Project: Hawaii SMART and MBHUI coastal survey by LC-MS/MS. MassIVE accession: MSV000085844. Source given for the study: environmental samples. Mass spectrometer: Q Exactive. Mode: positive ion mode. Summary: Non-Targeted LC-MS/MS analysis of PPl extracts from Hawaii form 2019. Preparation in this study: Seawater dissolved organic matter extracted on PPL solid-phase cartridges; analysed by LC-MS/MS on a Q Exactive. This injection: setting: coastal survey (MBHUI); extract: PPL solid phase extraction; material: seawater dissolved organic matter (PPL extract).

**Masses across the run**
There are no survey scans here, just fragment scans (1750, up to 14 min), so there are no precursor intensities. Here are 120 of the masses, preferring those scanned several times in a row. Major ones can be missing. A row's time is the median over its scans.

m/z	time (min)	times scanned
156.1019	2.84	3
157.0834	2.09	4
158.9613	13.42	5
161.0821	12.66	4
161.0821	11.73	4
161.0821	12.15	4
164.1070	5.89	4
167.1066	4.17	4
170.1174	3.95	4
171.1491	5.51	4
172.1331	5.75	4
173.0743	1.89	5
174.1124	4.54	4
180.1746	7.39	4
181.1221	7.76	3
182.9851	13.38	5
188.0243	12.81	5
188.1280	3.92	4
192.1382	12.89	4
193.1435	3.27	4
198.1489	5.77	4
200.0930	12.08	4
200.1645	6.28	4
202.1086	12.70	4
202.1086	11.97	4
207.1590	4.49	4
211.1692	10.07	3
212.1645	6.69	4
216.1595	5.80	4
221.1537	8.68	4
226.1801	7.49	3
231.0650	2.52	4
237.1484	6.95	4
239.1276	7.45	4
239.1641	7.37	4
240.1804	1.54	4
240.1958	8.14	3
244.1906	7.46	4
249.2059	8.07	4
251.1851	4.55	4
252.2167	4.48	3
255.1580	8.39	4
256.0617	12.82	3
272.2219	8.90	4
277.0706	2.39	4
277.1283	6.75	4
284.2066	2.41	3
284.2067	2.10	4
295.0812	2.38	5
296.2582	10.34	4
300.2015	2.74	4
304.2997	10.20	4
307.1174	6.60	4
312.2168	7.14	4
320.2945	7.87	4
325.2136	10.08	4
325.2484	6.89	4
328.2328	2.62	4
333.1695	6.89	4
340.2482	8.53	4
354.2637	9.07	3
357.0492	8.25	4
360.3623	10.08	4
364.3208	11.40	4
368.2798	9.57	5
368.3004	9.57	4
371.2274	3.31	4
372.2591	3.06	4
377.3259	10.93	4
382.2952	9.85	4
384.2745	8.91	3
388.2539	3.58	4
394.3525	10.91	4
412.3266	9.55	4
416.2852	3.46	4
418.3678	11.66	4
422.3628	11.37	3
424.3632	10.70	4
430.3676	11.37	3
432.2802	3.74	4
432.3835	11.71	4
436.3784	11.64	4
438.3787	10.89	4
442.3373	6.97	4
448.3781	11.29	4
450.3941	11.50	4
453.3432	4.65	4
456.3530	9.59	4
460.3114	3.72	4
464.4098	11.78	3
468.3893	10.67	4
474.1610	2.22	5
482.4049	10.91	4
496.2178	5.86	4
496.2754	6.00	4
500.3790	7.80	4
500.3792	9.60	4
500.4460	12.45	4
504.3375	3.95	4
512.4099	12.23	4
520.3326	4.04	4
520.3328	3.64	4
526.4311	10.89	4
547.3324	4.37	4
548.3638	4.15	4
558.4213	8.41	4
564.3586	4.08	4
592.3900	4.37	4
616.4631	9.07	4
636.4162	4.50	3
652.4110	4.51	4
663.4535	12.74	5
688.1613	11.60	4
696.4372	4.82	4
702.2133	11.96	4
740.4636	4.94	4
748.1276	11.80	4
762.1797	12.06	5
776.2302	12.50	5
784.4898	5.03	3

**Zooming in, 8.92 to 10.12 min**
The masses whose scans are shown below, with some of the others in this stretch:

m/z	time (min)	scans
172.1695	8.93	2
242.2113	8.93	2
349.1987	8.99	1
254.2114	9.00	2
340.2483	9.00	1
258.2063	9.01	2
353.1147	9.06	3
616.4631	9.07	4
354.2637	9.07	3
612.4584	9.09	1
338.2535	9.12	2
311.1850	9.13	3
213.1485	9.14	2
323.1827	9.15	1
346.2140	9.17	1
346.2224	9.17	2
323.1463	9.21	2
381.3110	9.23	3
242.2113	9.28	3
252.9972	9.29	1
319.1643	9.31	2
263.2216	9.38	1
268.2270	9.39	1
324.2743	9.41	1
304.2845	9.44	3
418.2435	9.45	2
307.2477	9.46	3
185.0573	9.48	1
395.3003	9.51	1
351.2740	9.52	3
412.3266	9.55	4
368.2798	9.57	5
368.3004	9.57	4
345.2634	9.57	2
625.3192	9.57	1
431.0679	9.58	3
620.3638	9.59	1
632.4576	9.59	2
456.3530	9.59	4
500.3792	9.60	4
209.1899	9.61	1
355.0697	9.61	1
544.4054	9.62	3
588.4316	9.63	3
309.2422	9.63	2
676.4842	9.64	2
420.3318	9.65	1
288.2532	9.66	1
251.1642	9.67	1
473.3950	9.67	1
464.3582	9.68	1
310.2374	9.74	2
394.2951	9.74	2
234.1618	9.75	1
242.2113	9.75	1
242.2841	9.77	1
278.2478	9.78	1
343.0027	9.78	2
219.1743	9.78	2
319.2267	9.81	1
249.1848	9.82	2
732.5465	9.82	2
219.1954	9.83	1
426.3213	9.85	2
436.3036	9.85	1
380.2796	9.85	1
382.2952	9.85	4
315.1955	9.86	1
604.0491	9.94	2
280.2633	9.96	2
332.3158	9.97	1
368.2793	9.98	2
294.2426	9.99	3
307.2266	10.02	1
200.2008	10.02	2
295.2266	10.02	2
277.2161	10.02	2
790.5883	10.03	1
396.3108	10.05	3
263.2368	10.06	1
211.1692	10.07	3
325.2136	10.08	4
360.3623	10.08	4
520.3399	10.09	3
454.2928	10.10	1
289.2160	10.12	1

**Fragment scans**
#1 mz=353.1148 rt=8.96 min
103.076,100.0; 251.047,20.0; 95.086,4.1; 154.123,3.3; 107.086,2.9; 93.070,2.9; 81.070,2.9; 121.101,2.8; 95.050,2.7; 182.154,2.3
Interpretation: Ion C17H22O6P+, likely [M+H]+ of C17H21O6P; structure open. Class: Organic phosphoric acids and derivatives.
Fragment ions:
251.047 C12H12O4P+
103.076 C5H11O2+
95.086 C7H11+
Structure candidates for C17H21O6P [M+H]+, most likely first:
COCCOCCOP(=O)(Oc1ccccc1)Oc1ccccc1 (in silico), p=0.18
none of these, p=0.82

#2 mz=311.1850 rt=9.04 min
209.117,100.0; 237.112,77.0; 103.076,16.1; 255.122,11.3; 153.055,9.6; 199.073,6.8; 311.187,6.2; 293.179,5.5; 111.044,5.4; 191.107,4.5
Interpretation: Ion C17H27O5+, likely [M+H]+ of C17H26O5; structure open.
Fragment ions:
311.187 precursor
255.122 C13H19O5+ (C4H8 lost)
237.112 C13H17O4+ (C4H10O lost)
209.117 C12H17O3+
191.107 C12H15O2+
153.055 C8H9O3+
111.044 C6H7O2+
103.076 C5H11O2+

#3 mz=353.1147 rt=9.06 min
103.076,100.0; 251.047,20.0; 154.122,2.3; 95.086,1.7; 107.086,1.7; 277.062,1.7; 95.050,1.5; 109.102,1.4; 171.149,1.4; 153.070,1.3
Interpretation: Ion C17H22O6P+, likely [M+H]+ of C17H21O6P; structure open.
Fragment ions:
251.047 C12H12O4P+
103.076 C5H11O2+
Structure candidates for C17H21O6P [M+H]+, most likely first:
COCCOCCOP(=O)(Oc1ccccc1)Oc1ccccc1 (in silico), p=0.18
none of these, p=0.82

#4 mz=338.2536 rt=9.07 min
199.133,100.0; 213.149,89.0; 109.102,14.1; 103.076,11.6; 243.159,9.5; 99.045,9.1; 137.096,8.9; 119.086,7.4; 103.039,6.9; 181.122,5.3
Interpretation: Ion C16H36NO6+, likely [M+NH4]+ of C16H32O6; structure open. Much of the strong signal is not assigned to this ion.

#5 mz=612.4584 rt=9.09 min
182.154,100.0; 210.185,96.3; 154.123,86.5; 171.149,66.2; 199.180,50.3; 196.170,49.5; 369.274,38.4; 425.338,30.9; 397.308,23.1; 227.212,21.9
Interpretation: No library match. No formula scored well. By mass alone: 171.149 C9H19N2O+, 154.123 C9H16NO+.

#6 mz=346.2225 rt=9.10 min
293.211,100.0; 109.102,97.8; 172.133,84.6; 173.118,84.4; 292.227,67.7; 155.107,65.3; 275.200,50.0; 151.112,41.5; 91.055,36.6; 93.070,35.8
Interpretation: Tentative composition C17H32NO6+. This spectrum alone may not be enough to confirm it.
Fragment ions:
173.118 C9H17O3+
172.133 C9H18NO2+
155.107 C9H15O2+
151.112 C10H15O+
109.102 C8H13+
93.070 C7H9+
91.055 C7H7+

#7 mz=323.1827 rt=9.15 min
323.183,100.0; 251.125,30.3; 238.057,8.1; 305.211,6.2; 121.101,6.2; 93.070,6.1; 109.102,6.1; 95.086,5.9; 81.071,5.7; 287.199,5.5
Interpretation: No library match. No formula scored well. By mass alone: 121.101 C9H13+, 109.102 C8H13+, 95.086 C7H11+, 93.070 C7H9+, 81.071 C6H9+.

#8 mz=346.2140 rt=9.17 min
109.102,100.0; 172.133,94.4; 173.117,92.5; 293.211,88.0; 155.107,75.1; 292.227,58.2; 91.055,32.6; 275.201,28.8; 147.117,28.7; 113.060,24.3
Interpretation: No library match. No formula scored well. By mass alone: 173.117 C9H17O3+, 172.133 C9H18NO2+, 155.107 C9H15O2+, 147.117 C11H15+, 113.060 C6H9O2+, 109.102 C8H13+, 91.055 C7H7+.

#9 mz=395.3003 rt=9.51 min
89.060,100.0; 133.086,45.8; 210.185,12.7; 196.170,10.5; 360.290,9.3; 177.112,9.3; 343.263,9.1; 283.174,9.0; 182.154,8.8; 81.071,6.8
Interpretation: Ion C20H43O7+, likely [M+H]+ of C20H42O7; structure open.
Fragment ions:
177.112 C8H17O4+
133.086 C6H13O3+
89.060 C4H9O2+
81.071 C6H9+

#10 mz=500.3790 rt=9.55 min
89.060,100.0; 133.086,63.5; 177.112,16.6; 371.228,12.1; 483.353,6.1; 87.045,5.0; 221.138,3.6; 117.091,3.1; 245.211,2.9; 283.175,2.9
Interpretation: Ion C24H54NO9+, likely [M+NH4]+ of C24H50O9; structure open. Class: Organooxygen compounds.
Fragment ions:
483.353 C24H51O9+ (NH3 lost)
371.228 C16H35O9+
177.112 C8H17O4+
133.086 C6H13O3+
89.060 C4H9O2+
87.045 C4H7O2+
Structure candidates for C24H50O9 [M+NH4]+, most likely first:
CCCCCCCCOCCOCCOCCOCCOCCOCCOCCOCCO, p=0.47
CCCCC(CC)COCCOCCOCCOCCOCCOCCOCCOCCO, p=0.05
none of these, p=0.48

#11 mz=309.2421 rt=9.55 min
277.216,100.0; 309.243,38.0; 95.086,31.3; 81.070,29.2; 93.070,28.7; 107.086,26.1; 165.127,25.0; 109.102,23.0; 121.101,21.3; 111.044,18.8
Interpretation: The ion is C19H33O3+.
Fragment ions:
309.243 precursor
277.216 C18H29O2+ (CH4O lost)
165.127 C11H17O+
121.101 C9H13+
111.044 C6H7O2+
109.102 C8H13+
107.086 C8H11+
95.086 C7H11+
93.070 C7H9+
81.070 C6H9+

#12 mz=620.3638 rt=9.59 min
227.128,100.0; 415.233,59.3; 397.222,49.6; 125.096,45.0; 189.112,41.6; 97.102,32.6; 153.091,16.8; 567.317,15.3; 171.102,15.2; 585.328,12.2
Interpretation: Tentative composition C30H54NO12+.
Fragment ions:
585.328 C30H49O11+ (H2O + NH3 lost)
567.317 C30H47O10+ (2 H2O + NH3 lost)
415.233 C21H35O8+
397.222 C21H33O7+
227.128 C12H19O4+
189.112 C9H17O4+
171.102 C9H15O3+
153.091 C9H13O2+
125.096 C8H13O+
97.102 C7H13+

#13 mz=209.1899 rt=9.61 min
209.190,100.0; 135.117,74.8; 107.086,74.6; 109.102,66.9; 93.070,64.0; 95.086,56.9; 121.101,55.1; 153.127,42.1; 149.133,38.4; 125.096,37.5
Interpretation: The ion is C14H25O+.
Fragment ions:
209.190 precursor
153.127 C10H17O+ (C4H8 lost)
149.133 C11H17+ (C3H8O lost)
135.117 C10H15+ (C4H10O lost)
125.096 C8H13O+ (C6H12 lost)
121.101 C9H13+ (C5H12O lost)
109.102 C8H13+
107.086 C8H11+
95.086 C7H11+
93.070 C7H9+

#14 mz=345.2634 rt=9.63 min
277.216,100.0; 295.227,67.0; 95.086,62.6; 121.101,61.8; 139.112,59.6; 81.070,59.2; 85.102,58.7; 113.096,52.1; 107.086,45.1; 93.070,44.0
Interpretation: Tentatively the lipid FA 18:1;O3 methyl ester (C19H36O5, [M+H]+).
Fragment ions:
295.227 C18H31O3+
277.216 C18H29O2+
139.112 C9H15O+
121.101 C9H13+
113.096 C7H13O+
107.086 C8H11+
95.086 C7H11+
93.070 C7H9+
85.102 C6H13+
81.070 C6H9+

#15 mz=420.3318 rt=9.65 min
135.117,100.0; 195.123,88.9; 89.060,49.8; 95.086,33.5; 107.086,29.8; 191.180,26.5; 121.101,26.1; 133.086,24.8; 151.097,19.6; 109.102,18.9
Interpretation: Ion C22H46NO6+, likely [M+NH4]+ of C22H42O6; structure open.
Fragment ions:
195.123 C8H19O5+
191.180 C14H23+
151.097 C6H15O4+
135.117 C10H15+
121.101 C9H13+
109.102 C8H13+
107.086 C8H11+
95.086 C7H11+

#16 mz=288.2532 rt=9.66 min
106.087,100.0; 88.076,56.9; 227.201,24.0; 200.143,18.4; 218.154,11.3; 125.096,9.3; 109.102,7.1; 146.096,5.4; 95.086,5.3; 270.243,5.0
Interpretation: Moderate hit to Lauryl diethanolamide, CCCCCCCCCCCC(=O)N(CCO)CCO; C16H33NO3 as [M+H]+. The formula is firmer than the structure. Branching and double-bond position are not determined by this spectrum.
Fragment ions:
270.243 C16H32NO2+ (H2O lost)
227.201 C14H27O2+ (C2H7NO lost)
109.102 C8H13+
106.087 C4H12NO2+
95.086 C7H11+
88.076 C4H10NO+

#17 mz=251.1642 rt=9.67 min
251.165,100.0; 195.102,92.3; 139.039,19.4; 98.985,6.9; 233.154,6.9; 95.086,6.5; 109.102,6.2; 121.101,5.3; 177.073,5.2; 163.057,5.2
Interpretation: Ion C15H23O3+, likely [M+H]+ of C15H22O3; structure open. This scan alone may not settle the call.
Fragment ions:
251.165 precursor
233.154 C15H21O2+ (H2O lost)
195.102 C11H15O3+ (C4H8 lost)
139.039 C7H7O3+
121.101 C9H13+
109.102 C8H13+
95.086 C7H11+
Structure candidates for C15H22O3 [M+H]+, most likely first:
3,5-Di-Tert-Butyl-4-Hydroxybenzoic Acid, CC(C)(C)c1cc(C(=O)O)cc(C(C)(C)C)c1O, p=0.12
none of these, p=0.88

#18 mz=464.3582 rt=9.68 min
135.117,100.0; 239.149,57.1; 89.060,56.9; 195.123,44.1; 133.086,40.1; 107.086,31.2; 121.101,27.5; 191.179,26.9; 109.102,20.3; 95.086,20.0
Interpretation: Ion C24H50NO7+, likely [M+NH4]+ of C24H46O7; structure open.
Fragment ions:
239.149 C10H23O6+
195.123 C8H19O5+
191.179 C14H23+
135.117 C10H15+
121.101 C9H13+
109.102 C8H13+
107.086 C8H11+
95.086 C7H11+

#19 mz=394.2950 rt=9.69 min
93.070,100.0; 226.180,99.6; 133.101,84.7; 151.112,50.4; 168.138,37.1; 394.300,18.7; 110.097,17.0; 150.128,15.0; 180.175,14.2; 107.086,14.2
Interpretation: The ion is C23H40NO4+.
Fragment ions:
394.300 precursor
226.180 C13H24NO2+
180.175 C12H22N+
168.138 C10H18NO+
151.112 C10H15O+
150.128 C10H16N+
133.101 C10H13+
110.097 C7H12N+
107.086 C8H11+
93.070 C7H9+

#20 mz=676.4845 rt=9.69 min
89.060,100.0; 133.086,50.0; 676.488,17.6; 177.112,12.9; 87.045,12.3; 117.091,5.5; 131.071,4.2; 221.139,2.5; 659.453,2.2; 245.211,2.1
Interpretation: [M+NH4]+ of C32H66O13; best candidate, uncertain: CCCCCCCCOCCOCCOCCOCCOCCOCCOCCOCCOCCOCCOCCOCCO. Class: Organooxygen compounds.
Fragment ions:
676.488 precursor
177.112 C8H17O4+
133.086 C6H13O3+
131.071 C6H11O3+
117.091 C6H13O2+
89.060 C4H9O2+
87.045 C4H7O2+
Structure candidates for C32H66O13 [M+NH4]+, most likely first:
CCCCCCCCOCCOCCOCCOCCOCCOCCOCCOCCOCCOCCOCCOCCO, p=0.69
none of these, p=0.31

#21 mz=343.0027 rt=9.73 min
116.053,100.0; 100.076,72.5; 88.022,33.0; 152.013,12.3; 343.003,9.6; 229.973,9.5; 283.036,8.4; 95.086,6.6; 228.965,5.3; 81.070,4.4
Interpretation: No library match. Formula candidates: C10H12N2NaO6S2+ 0.14. By mass alone: 100.076 C5H10NO+, 95.086 C7H11+.

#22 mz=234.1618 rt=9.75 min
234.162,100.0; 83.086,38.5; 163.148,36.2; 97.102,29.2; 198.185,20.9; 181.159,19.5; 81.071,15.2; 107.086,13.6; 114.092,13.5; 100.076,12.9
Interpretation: [M+H]+ of C12H24ClNO; a weak lead is 12-chlorododecanamide, NC(=O)CCCCCCCCCCCCl or something close to it.
Fragment ions:
234.162 precursor
198.185 C12H24NO+ (HCl lost)
114.092 C6H12NO+
107.086 C8H11+
100.076 C5H10NO+
97.102 C7H13+
83.086 C6H11+
81.071 C6H9+

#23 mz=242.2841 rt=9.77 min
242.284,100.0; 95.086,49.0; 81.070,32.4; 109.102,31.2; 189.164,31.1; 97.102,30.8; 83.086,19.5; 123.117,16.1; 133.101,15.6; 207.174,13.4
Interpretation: Tentative composition C16H36N+.

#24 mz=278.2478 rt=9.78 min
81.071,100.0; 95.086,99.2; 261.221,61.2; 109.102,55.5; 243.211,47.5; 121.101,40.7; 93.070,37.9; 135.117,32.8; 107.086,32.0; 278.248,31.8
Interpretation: The ion is C18H32NO+.
Fragment ions:
278.248 precursor
261.221 C18H29O+ (NH3 lost)
243.211 C18H27+ (H2O + NH3 lost)
135.117 C10H15+
121.101 C9H13+
109.102 C8H13+
107.086 C8H11+
95.086 C7H11+
93.070 C7H9+
81.071 C6H9+

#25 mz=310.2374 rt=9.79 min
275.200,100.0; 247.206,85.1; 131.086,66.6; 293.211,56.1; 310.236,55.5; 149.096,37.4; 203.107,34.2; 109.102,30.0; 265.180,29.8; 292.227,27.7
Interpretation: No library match. No formula scored well. Neutral losses: H2O to 292.227, H2O + NH3 to 275.200, C2H7N to 265.180. By mass alone: 149.096 C10H13O+, 109.102 C8H13+.

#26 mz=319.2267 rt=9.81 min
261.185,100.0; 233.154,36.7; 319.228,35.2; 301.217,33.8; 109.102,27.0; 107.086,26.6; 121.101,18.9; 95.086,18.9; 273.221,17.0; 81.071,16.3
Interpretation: The ion is C20H31O3+. May be an in-source fragment.
Fragment ions:
319.228 precursor
301.217 C20H29O2+ (H2O lost)
273.221 C19H29O+ (CH2O2 lost)
261.185 C17H25O2+ (C3H6O lost)
233.154 C15H21O2+ (C5H10O lost)
121.101 C9H13+
109.102 C8H13+
107.086 C8H11+
95.086 C7H11+
81.071 C6H9+

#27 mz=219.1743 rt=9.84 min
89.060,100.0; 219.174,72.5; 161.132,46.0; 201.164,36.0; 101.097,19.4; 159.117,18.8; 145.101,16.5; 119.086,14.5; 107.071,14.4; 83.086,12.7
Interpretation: The ion is C15H23O+.
Fragment ions:
219.174 precursor
201.164 C15H21+ (H2O lost)
161.132 C12H17+ (C3H6O lost)
159.117 C12H15+ (C3H8O lost)
145.101 C11H13+ (C4H10O lost)
119.086 C9H11+
101.097 C6H13O+
83.086 C6H11+

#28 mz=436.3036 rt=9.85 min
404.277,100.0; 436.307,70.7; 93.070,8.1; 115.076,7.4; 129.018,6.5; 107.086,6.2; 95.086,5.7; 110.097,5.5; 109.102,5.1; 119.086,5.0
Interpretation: Tentative composition C23H43NNaO5+.
Fragment ions:
436.307 precursor
404.277 C22H39NNaO4+ (CH4O lost)
129.018 C5H5O4+
119.086 C9H11+
115.076 C6H11O2+
110.097 C7H12N+
109.102 C8H13+
107.086 C8H11+
95.086 C7H11+
93.070 C7H9+

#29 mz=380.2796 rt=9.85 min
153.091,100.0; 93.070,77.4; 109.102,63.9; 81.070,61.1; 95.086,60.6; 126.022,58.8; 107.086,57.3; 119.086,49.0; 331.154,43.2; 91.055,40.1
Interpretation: Ion C22H38NO4+, likely [M+H]+ of C22H37NO4; structure open.
Fragment ions:
153.091 C9H13O2+
119.086 C9H11+
109.102 C8H13+
107.086 C8H11+
95.086 C7H11+
93.070 C7H9+
91.055 C7H7+
81.070 C6H9+

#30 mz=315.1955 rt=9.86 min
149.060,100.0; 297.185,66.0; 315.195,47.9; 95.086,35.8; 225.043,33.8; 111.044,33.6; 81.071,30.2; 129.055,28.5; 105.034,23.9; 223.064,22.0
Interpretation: The ion is C20H27O3+.
Fragment ions:
315.195 precursor
297.185 C20H25O2+ (H2O lost)
149.060 C9H9O2+
129.055 C6H9O3+
111.044 C6H7O2+
105.034 C7H5O+
95.086 C7H11+
81.071 C6H9+

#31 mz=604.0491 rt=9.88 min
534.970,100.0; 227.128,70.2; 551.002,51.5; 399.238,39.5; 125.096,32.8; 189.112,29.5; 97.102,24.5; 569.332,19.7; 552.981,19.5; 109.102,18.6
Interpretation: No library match. No formula scored well. By mass alone: 125.096 C8H13O+, 109.102 C8H13+, 97.102 C7H13+.

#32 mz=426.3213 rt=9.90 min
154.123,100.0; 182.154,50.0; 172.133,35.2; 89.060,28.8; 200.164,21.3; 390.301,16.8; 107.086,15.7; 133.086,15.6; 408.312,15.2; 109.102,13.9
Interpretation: Ion C24H44NO5+, likely [M+H]+ of C24H43NO5; structure open. This scan alone may not settle the call.
Fragment ions:
408.312 C24H42NO4+ (H2O lost)
390.301 C24H40NO3+ (2 H2O lost)
200.164 C11H22NO2+
182.154 C11H20NO+
172.133 C9H18NO2+
154.123 C9H16NO+
109.102 C8H13+
107.086 C8H11+

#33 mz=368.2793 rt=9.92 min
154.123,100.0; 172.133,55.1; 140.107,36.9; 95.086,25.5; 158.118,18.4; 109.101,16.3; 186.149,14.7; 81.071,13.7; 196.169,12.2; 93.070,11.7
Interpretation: The ion is C21H38NO4+.
Fragment ions:
196.169 C12H22NO+
186.149 C10H20NO2+
172.133 C9H18NO2+
158.118 C8H16NO2+
154.123 C9H16NO+
140.107 C8H14NO+
109.101 C8H13+
95.086 C7H11+
93.070 C7H9+
81.071 C6H9+

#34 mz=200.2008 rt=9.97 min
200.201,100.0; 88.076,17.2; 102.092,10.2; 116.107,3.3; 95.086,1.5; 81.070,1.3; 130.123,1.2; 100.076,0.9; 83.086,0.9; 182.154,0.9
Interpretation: Ion C12H26NO+, likely [M+H]+ of C12H25NO; structure open.
Fragment ions:
200.201 precursor
130.123 C7H16NO+ (C5H10 lost)
116.107 C6H14NO+ (C6H12 lost)
102.092 C5H12NO+ (C7H14 lost)
100.076 C5H10NO+
95.086 C7H11+
88.076 C4H10NO+
83.086 C6H11+
81.070 C6H9+
Structure candidates for C12H25NO [M+H]+, most likely first:
Dodecanamide, CCCCCCCCCCCC(N)=O, p=0.44
N,N-Dimethyldecanamide, CCCCCCCCCC(=O)N(C)C, p=0.05
none of these, p=0.51

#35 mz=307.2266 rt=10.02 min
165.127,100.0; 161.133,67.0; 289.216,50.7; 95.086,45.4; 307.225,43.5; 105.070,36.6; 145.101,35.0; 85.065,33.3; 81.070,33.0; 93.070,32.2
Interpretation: The ion is C19H31O3+.
Fragment ions:
307.225 precursor
165.127 C11H17O+
161.133 C12H17+
145.101 C11H13+
105.070 C8H9+
95.086 C7H11+
93.070 C7H9+
85.065 C5H9O+
81.070 C6H9+

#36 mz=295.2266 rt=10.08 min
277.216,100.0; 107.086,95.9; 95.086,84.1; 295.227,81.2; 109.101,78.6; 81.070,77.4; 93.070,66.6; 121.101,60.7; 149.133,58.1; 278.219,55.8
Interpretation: The ion is C18H31O3+.
Fragment ions:
295.227 precursor
277.216 C18H29O2+ (H2O lost)
149.133 C11H17+
121.101 C9H13+
109.101 C8H13+
107.086 C8H11+
95.086 C7H11+
93.070 C7H9+
81.070 C6H9+

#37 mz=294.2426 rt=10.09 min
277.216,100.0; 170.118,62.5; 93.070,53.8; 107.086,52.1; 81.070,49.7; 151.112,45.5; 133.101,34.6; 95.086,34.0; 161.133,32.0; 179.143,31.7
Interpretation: The ion is C18H32NO2+.
Fragment ions:
277.216 C18H29O2+ (NH3 lost)
179.143 C12H19O+
170.118 C9H16NO2+
161.133 C12H17+
151.112 C10H15O+
133.101 C10H13+
107.086 C8H11+
95.086 C7H11+
93.070 C7H9+
81.070 C6H9+

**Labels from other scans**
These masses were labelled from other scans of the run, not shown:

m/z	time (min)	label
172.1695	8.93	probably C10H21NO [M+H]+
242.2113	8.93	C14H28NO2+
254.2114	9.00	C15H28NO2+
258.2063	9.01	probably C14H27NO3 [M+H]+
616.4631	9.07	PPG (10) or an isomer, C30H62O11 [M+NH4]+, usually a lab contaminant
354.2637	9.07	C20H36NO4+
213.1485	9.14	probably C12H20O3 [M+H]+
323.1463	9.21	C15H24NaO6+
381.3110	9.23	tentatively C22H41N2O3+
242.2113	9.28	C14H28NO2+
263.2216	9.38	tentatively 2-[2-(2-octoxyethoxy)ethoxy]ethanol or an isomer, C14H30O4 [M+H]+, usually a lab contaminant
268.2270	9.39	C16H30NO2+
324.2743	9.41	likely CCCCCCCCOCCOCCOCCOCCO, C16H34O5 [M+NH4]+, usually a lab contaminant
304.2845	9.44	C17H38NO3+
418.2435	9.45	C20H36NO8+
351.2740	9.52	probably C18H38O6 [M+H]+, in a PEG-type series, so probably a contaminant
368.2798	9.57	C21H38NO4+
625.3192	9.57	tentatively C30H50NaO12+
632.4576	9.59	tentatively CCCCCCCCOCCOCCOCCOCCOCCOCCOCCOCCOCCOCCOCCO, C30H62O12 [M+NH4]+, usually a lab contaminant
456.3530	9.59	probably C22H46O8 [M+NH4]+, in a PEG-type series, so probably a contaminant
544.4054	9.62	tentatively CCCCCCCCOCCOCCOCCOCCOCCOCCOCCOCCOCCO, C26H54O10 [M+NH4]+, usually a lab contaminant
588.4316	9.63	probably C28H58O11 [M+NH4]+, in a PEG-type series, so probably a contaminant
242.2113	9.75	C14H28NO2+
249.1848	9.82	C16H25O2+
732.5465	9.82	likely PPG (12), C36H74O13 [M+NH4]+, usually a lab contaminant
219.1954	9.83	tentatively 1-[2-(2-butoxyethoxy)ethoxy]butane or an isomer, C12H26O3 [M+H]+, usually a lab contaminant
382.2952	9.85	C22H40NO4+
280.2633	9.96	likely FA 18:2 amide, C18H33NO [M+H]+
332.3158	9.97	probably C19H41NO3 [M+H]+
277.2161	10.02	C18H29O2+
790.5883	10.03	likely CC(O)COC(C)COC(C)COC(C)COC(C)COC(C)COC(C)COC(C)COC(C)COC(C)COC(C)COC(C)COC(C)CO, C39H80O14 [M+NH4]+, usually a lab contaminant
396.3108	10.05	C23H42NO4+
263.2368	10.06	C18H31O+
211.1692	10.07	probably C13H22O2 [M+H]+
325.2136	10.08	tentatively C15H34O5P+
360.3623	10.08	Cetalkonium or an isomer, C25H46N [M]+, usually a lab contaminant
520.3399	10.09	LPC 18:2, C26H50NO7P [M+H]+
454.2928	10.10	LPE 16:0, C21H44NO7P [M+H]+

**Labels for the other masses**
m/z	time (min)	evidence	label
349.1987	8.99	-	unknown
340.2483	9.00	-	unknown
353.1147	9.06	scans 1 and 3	probably C17H21O6P [M+H]+
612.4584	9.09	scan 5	unknown
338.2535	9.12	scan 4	probably C16H32O6 [M+NH4]+ (the spectrum may be mixed)
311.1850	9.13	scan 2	probably C17H26O5 [M+H]+
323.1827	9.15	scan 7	unknown
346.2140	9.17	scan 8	unknown
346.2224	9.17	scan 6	tentatively C17H32NO6+
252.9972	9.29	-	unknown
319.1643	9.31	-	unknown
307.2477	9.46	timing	probably [M+H]+ of the molecule that gives 324.2743 (likely CCCCCCCCOCCOCCOCCOCCO), usually a lab contaminant
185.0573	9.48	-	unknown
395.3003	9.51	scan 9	probably C20H42O7 [M+H]+, in a PEG-type series, so probably a contaminant
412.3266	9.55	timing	probably [M+NH4]+ of the molecule that gives 395.3003 (C20H42O7), in a PEG-type series, so probably a contaminant
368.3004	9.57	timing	probably [M+NH4]+ of the molecule that gives 351.2740 (C18H38O6), in a PEG-type series, so probably a contaminant
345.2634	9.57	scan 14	tentatively FA 18:1;O3 methyl ester, C19H36O5 [M+H]+
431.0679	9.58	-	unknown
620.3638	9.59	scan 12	tentatively C30H54NO12+
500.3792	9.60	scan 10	probably C24H50O9 [M+NH4]+, in a PEG-type series, so probably a contaminant
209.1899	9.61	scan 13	C14H25O+
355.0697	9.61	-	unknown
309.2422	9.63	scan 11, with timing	probably [M+H-2H2O]+ of the molecule that gives 345.2634 (tentatively FA 18:1;O3 methyl ester)
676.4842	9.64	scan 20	tentatively CCCCCCCCOCCOCCOCCOCCOCCOCCOCCOCCOCCOCCOCCOCCO, C32H66O13 [M+NH4]+, usually a lab contaminant
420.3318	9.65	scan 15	probably C22H42O6 [M+NH4]+
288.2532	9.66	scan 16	tentatively Lauryl diethanolamide or an isomer, C16H33NO3 [M+H]+, usually a lab contaminant
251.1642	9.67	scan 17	probably C15H22O3 [M+H]+
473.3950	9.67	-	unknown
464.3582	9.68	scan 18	probably C24H46O7 [M+NH4]+
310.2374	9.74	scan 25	unknown
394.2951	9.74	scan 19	C23H40NO4+
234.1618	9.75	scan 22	tentatively 12-chlorododecanamide or an isomer, C12H24ClNO [M+H]+
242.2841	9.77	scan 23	tentatively C16H36N+
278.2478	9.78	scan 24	C18H32NO+
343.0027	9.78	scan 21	unknown
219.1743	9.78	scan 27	C15H23O+
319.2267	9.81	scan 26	C20H31O3+
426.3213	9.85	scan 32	probably C24H43NO5 [M+H]+
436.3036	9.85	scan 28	tentatively C23H43NNaO5+
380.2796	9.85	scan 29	probably C22H37NO4 [M+H]+
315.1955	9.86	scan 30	C20H27O3+
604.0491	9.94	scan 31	unknown
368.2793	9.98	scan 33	C21H38NO4+
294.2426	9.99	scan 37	C18H32NO2+
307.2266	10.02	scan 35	C19H31O3+
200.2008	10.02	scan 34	probably C12H25NO [M+H]+
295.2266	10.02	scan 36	C18H31O3+
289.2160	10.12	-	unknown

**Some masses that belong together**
- At 9.41 min, 2 masses probably come from one molecule, likely CCCCCCCCOCCOCCOCCOCCO (C16H34O5), usually a lab contaminant: 324.2743 [M+NH4]+ and 307.2477 [M+H]+.
- At 9.51 min, 2 masses probably come from one molecule, C20H42O7, in a PEG-type series, so probably a contaminant: 395.3003 [M+H]+ and 412.3266 [M+NH4]+.
- At 9.52 min, 2 masses probably come from one molecule, C18H38O6, in a PEG-type series, so probably a contaminant: 351.2740 [M+H]+ and 368.3004 [M+NH4]+.
- At 9.57 min, 2 masses probably come from one molecule, tentatively FA 18:1;O3 methyl ester (C19H36O5): 345.2634 [M+H]+ and 309.2422 [M+H-2H2O]+.